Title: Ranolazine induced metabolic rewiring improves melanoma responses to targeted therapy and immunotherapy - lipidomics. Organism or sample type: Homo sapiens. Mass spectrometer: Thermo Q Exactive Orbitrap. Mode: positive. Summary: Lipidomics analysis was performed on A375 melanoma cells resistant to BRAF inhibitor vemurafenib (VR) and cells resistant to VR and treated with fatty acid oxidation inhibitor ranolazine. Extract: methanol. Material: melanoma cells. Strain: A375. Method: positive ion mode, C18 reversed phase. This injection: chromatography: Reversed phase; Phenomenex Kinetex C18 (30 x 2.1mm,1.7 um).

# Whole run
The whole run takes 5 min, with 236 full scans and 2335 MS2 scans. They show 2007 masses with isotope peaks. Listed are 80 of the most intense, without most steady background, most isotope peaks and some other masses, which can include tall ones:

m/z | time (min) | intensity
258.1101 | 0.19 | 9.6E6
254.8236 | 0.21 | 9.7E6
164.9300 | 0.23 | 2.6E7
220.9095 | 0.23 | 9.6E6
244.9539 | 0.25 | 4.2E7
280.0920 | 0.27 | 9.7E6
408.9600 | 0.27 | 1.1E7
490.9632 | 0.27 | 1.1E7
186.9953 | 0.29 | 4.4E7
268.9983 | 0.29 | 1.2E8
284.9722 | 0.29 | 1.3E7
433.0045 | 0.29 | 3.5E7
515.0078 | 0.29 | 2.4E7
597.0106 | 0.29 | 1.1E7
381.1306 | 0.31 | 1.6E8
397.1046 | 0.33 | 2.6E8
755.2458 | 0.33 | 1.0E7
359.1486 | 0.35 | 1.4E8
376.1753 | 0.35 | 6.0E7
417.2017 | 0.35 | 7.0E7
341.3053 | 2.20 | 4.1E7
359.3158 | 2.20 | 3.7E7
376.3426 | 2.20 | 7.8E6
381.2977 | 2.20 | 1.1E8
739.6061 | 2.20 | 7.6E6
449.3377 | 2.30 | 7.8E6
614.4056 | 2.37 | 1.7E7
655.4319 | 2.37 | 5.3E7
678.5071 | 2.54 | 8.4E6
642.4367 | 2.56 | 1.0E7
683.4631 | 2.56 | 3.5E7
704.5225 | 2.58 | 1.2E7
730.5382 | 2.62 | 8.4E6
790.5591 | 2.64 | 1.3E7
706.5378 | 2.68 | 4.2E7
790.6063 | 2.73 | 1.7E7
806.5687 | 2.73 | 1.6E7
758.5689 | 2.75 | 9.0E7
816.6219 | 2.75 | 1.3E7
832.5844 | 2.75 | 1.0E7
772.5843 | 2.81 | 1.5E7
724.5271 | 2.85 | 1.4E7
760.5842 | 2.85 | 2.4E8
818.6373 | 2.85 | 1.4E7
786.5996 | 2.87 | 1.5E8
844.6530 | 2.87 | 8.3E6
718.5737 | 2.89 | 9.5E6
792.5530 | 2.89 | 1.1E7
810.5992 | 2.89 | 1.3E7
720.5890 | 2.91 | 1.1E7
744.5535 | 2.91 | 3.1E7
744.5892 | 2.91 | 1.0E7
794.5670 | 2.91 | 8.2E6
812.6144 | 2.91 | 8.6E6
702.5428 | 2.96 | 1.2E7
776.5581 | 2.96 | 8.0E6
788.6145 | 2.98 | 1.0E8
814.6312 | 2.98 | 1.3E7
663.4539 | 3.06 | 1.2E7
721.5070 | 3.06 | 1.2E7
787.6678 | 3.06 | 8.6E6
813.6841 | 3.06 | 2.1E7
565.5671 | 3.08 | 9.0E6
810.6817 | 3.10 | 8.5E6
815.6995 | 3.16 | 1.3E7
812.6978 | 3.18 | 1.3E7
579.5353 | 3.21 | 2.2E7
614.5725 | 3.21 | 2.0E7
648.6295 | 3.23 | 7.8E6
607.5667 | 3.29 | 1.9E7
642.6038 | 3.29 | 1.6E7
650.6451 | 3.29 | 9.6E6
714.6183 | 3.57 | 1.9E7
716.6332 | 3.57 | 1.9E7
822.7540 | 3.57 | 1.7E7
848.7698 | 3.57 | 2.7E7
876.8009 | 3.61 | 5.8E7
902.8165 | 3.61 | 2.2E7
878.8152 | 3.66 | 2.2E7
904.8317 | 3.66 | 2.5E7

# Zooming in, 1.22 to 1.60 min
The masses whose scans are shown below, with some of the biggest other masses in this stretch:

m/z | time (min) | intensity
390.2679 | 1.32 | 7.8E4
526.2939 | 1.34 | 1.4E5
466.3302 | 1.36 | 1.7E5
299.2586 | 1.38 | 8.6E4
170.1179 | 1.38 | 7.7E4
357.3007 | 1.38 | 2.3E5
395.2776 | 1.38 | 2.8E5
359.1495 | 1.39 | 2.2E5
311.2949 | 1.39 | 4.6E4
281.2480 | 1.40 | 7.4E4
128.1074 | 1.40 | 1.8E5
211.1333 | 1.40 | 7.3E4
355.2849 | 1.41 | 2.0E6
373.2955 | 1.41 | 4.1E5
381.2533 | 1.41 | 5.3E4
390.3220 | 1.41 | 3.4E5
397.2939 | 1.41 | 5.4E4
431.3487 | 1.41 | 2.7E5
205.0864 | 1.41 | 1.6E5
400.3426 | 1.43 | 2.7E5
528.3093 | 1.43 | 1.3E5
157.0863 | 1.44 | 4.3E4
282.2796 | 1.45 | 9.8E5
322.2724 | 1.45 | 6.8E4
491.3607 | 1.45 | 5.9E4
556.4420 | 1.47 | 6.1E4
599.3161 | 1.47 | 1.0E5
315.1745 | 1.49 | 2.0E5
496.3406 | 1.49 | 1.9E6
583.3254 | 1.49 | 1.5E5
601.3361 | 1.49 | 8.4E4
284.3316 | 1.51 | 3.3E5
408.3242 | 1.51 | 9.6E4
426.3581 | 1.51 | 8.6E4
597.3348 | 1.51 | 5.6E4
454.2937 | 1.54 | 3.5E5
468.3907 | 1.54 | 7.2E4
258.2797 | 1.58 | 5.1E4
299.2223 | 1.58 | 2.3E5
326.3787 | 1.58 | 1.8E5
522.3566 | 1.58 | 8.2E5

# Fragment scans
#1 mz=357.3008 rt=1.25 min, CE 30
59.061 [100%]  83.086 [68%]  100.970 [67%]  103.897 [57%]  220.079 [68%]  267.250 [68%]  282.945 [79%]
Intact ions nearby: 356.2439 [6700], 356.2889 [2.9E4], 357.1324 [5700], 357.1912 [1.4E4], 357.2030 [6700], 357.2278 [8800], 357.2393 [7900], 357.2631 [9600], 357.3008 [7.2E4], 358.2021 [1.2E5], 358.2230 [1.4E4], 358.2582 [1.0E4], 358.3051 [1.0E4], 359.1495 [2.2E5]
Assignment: Ion formula probably C21H41O4+. This ion alone may not settle the call. Some main peaks are unassigned, so the spectrum may be mixed.

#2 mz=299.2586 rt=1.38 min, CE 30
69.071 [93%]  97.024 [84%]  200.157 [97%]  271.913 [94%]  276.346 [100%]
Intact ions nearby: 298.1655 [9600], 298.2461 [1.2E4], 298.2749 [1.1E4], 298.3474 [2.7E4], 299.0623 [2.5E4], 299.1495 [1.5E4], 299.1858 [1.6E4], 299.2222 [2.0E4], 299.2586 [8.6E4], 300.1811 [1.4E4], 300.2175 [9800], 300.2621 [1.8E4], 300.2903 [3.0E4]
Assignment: Ion formula probably C18H35O3+. The spectrum may be mixed.

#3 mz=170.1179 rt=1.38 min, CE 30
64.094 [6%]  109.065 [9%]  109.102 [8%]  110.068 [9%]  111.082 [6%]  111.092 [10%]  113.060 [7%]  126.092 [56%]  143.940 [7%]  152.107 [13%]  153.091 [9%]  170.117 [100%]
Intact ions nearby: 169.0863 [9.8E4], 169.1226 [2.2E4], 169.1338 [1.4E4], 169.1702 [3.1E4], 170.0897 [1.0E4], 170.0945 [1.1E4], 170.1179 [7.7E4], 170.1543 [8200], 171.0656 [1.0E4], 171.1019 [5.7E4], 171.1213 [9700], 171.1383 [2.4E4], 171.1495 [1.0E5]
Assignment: Ion formula C9H16NO2+; adduct and structure open. Estimated probability 0.98.
Peaks:
  109.065 C7H9O+ (C2H7NO lost)
  109.102 C8H13+ (CH3NO2 lost)
  113.060 C6H9O2+ (C3H7N lost)
  126.092 C7H12NO+ (C2H4O lost)
  152.107 C9H14NO+ (H2O lost)
  153.091 C9H13O2+ (NH3 lost)
  170.117 precursor

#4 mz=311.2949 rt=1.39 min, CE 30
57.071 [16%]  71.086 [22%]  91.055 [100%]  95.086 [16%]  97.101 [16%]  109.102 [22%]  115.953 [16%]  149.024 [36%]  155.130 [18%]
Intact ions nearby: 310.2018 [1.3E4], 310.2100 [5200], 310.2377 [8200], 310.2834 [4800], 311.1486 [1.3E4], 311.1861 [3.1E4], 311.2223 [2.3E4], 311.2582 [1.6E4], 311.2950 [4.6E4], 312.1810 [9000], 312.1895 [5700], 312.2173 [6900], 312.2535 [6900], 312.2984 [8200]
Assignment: C20H39O2+; most likely C20H38O2 as [M+H]+. No structure assigned. Estimated probability 0.77. The spectrum may be mixed.
Chance of each structure for C20H38O2 [M+H]+:
  oleyl acetate, CCCCCCCCC=CCCCCCCCCOC(C)=O: 0.49
  Vaccenyl acetate, CCCCCCC=CCCCCCCCCCCOC(C)=O: 0.13
  13E-Octadecenyl acetate, CCCCC=CCCCCCCCCCCCCOC(C)=O: 0.06
  other: 0.32
Peaks:
  57.071 C4H9+
  71.086 C5H11+
  91.055 C7H7+
  95.086 C7H11+
  97.101 C7H13+
  109.102 C8H13+

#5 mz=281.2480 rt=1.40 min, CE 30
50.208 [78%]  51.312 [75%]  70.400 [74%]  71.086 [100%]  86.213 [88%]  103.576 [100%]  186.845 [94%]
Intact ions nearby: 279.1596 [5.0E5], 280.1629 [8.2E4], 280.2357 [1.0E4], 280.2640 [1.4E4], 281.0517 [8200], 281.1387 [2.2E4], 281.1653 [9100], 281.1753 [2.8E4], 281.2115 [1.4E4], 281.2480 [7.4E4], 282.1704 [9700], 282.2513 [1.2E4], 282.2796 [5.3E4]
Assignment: Ion formula C18H33O2+; adduct and structure open. May be an in-source fragment. Some main peaks are unassigned, so the spectrum may be mixed. The spectrum may be mixed.

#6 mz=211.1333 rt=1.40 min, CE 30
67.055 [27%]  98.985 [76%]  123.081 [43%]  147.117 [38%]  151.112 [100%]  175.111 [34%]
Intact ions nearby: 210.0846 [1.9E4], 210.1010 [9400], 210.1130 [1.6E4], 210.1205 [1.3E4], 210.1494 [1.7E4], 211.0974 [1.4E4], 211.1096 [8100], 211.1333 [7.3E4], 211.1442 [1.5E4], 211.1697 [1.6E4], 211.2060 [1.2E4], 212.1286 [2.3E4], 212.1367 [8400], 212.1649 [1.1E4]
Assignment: Ion formula C12H19O3+; adduct and structure open. Estimated probability 0.91.
Chance of each structure for C12H18O3 [M+H]+:
  3-butyl-5,6-dihydroxy-4,5,6,6a-tetrahydro-1H-pentalen-2-one, CCCCC1=C2CC(O)C(O)C2CC1=O: 0.12
  CCC12CC3CC(C(C(=O)OC)O1)C2C3: 0.04
  other: 0.84
Peaks:
  67.055 C5H7+ (C7H12O3 lost)
  123.081 C8H11O+ (C4H8O2 lost)
  147.117 C11H15+ (CH2O2 + H2O lost)
  151.112 C10H15O+ (C2H4O2 lost)

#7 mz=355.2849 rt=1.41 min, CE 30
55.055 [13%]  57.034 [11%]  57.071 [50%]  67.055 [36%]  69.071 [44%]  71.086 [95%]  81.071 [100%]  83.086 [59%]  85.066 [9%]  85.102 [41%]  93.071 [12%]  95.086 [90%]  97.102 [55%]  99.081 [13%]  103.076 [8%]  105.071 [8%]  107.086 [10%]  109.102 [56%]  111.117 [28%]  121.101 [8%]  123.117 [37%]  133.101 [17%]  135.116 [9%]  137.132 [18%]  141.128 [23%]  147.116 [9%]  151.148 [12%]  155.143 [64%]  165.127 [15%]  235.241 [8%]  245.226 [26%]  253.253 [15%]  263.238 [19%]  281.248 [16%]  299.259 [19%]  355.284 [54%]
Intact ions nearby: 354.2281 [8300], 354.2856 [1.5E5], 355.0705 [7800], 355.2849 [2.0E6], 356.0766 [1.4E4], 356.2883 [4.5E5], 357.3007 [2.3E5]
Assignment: Tentative formulas, best first: C21H39O4+ 0.90. The first would be C21H38O4 as [M+H]+. If C21H39O4+: fragments: 299.259 C18H35O3+, 281.248 C18H33O2+, 263.238 C18H31O+, 253.253 C17H33O+, 165.127 C11H17O+, 155.143 C10H19O+, 151.148 C11H19+, 141.128 C9H17O+, 133.101 C10H13+, 123.117 C9H15+, 121.101 C9H13+, 111.117 C8H15+, 109.102 C8H13+, 107.086 C8H11+, 105.071 C8H9+, 103.076 C5H11O2+, 99.081 C6H11O+, 97.102 C7H13+, 95.086 C7H11+, 93.071 C7H9+, 85.102 C6H13+, 85.066 C5H9O+, 83.086 C6H11+, 81.071 C6H9+, 71.086 C5H11+, 69.071 C5H9+, 67.055 C5H7+, 57.071 C4H9+, 57.034 C3H5O+, 55.055 C4H7+. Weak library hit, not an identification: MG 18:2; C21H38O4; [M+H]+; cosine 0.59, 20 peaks.

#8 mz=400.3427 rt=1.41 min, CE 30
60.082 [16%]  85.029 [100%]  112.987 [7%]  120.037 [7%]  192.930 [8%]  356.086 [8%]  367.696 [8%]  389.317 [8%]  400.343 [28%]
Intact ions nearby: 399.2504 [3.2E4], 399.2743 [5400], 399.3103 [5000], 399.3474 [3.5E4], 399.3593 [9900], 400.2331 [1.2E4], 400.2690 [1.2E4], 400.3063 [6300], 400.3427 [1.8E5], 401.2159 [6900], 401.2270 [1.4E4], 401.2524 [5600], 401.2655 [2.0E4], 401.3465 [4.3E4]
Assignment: Ion formula C23H46NO4+; adduct and structure open. Estimated probability 0.99. Likely class: Fatty Acyls.
Peaks:
  60.082 C3H10N+
  85.029 C4H5O2+
  400.343 precursor

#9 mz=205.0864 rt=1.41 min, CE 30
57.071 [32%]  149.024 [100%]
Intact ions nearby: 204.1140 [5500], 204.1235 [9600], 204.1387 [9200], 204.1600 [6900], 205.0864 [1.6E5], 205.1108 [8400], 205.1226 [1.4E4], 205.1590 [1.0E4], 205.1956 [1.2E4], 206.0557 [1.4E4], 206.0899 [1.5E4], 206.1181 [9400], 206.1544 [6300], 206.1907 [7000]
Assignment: Ion formula probably C12H13O3+. Estimated probability 0.76.
Peaks:
  57.071 C4H9+ (C8H4O3 lost)
  149.024 C8H5O3+ (C4H8 lost)

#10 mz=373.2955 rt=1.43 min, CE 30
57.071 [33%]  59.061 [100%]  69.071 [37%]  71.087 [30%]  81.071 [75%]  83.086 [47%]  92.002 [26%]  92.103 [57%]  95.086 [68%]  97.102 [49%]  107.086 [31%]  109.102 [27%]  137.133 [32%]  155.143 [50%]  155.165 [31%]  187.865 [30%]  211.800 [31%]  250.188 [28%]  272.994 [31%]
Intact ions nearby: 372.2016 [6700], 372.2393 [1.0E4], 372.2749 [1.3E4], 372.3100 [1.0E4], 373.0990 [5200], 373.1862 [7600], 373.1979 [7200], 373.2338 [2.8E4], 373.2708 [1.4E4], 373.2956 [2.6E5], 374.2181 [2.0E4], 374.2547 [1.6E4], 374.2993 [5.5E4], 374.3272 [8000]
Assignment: Ion formula C21H41O5+; adduct and structure open. Estimated probability 0.94.
Peaks:
  57.071 C4H9+
  69.071 C5H9+
  71.087 C5H11+
  81.071 C6H9+
  83.086 C6H11+
  95.086 C7H11+
  97.102 C7H13+
  107.086 C8H11+
  109.102 C8H13+
  137.133 C10H17+
  155.143 C10H19O+

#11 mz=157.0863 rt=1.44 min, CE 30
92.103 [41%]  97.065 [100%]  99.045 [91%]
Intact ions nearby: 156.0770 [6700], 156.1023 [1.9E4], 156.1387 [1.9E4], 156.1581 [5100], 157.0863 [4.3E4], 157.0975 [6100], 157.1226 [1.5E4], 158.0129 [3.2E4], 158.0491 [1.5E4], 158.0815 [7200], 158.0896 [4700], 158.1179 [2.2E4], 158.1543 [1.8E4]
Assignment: Ion formula probably C8H13O3+. Estimated probability 0.54. The spectrum may be mixed.
Peaks:
  97.065 C6H9O+ (C2H4O2 lost)
  99.045 C5H7O2+ (C3H6O lost)

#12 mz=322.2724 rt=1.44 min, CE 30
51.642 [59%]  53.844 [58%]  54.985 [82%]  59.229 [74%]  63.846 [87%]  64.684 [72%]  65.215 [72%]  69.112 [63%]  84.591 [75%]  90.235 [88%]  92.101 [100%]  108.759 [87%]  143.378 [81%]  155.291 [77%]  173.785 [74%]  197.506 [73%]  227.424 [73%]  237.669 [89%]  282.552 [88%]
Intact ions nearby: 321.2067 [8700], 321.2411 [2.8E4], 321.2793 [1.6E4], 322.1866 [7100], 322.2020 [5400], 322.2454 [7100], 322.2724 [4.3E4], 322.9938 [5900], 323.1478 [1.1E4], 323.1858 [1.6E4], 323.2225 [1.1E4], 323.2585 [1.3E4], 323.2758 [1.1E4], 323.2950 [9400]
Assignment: Ion formula C18H37NNaO2+; adduct and structure open. This ion alone may not settle the call. Some main peaks are unassigned, so the spectrum may be mixed.

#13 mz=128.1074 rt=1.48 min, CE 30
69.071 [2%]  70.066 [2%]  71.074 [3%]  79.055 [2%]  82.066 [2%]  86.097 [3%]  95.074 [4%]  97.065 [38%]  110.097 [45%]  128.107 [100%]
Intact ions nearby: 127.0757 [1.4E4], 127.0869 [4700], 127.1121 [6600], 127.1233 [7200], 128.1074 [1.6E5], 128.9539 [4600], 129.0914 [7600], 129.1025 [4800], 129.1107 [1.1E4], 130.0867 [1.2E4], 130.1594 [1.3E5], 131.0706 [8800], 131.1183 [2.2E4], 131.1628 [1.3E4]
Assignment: C7H14NO+; most likely C7H13NO as [M+H]+. No structure assigned. Estimated probability 0.91.
Chance of each structure for C7H13NO [M+H]+:
  5-methyliminohexan-2-one, CN=C(C)CCC(C)=O: 0.21
  other: 0.79
Peaks:
  69.071 C5H9+ (C2H5NO lost)
  70.066 C4H8N+ (C3H6O lost)
  79.055 C6H7+
  82.066 C5H8N+ (C2H6O lost)
  86.097 C5H12N+ (C2H2O lost)
  97.065 C6H9O+ (CH5N lost)
  110.097 C7H12N+ (H2O lost)
  128.107 precursor

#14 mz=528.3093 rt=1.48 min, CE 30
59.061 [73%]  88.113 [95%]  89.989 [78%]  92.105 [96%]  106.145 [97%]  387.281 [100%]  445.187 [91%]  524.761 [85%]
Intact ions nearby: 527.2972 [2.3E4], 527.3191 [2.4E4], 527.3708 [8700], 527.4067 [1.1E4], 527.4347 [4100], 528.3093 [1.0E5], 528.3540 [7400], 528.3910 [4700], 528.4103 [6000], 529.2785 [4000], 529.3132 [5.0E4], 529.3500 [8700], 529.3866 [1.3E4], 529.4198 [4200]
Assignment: Ion formula probably C27H47NO7P+. This scan alone may not settle the call. Some main peaks are unassigned, so the spectrum may be mixed.

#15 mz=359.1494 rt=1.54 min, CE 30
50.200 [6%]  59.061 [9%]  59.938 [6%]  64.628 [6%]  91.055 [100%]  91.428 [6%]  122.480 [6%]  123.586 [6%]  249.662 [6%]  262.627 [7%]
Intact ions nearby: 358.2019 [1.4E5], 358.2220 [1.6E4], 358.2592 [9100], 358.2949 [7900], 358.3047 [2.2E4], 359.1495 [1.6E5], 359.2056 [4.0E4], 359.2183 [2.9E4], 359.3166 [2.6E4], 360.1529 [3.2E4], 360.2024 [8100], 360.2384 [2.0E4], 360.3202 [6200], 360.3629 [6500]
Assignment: Ion formula probably C20H23O6+. Estimated probability 0.75.
Peaks:
  91.055 C7H7+

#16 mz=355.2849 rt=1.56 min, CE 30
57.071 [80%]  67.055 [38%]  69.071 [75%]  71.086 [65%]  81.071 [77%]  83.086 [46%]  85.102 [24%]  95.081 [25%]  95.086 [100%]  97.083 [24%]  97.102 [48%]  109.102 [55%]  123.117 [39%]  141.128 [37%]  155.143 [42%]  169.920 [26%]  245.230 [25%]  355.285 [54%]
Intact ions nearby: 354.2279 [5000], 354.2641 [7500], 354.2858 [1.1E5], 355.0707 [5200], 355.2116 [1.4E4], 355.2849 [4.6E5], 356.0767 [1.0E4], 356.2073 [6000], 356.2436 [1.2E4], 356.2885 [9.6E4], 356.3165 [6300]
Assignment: Ion formula C21H39O4+; adduct and structure open. Estimated probability 1.00.
Peaks:
  57.071 C4H9+
  67.055 C5H7+
  69.071 C5H9+
  71.086 C5H11+
  81.071 C6H9+
  83.086 C6H11+
  85.102 C6H13+
  95.086 C7H11+
  97.102 C7H13+
  109.102 C8H13+
  123.117 C9H15+
  141.128 C9H17O+
  155.143 C10H19O+
  355.285 precursor

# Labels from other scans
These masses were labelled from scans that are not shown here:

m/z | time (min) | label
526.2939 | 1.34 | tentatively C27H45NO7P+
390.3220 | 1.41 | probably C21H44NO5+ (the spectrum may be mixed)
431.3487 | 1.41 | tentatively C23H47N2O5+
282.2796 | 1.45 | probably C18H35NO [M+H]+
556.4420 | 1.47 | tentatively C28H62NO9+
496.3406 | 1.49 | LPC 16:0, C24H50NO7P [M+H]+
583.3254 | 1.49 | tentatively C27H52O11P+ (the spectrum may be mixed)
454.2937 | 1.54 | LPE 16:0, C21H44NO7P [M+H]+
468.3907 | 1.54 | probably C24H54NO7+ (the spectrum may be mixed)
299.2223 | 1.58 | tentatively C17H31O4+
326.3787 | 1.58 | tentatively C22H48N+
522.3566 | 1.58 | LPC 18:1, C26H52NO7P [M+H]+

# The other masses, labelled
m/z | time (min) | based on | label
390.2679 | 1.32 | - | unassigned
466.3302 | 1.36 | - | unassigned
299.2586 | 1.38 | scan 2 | tentatively C18H35O3+ (the spectrum may be mixed)
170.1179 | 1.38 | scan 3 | C9H16NO2+
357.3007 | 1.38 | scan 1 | tentatively C21H41O4+ (the spectrum may be mixed)
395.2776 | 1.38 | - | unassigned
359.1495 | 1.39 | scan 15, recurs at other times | tentatively C20H23O6+ (perhaps background, or a peak's tail)
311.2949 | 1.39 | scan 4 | probably C20H38O2 [M+H]+ (the spectrum may be mixed)
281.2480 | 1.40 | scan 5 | probably C18H33O2+ (the spectrum may be mixed)
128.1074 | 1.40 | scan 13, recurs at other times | probably C7H13NO [M+H]+ (perhaps background, or a peak's tail)
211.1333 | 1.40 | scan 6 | C12H19O3+
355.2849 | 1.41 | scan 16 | C21H39O4+
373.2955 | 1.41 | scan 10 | C21H41O5+
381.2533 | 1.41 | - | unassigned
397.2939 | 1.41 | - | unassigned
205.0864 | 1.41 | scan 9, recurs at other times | tentatively C12H13O3+ (perhaps background, or a peak's tail)
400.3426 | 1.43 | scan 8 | C23H46NO4+
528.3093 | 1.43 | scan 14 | tentatively C27H47NO7P+ (the spectrum may be mixed)
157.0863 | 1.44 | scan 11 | tentatively C8H13O3+ (the spectrum may be mixed)
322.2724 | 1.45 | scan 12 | probably C18H37NNaO2+ (the spectrum may be mixed)
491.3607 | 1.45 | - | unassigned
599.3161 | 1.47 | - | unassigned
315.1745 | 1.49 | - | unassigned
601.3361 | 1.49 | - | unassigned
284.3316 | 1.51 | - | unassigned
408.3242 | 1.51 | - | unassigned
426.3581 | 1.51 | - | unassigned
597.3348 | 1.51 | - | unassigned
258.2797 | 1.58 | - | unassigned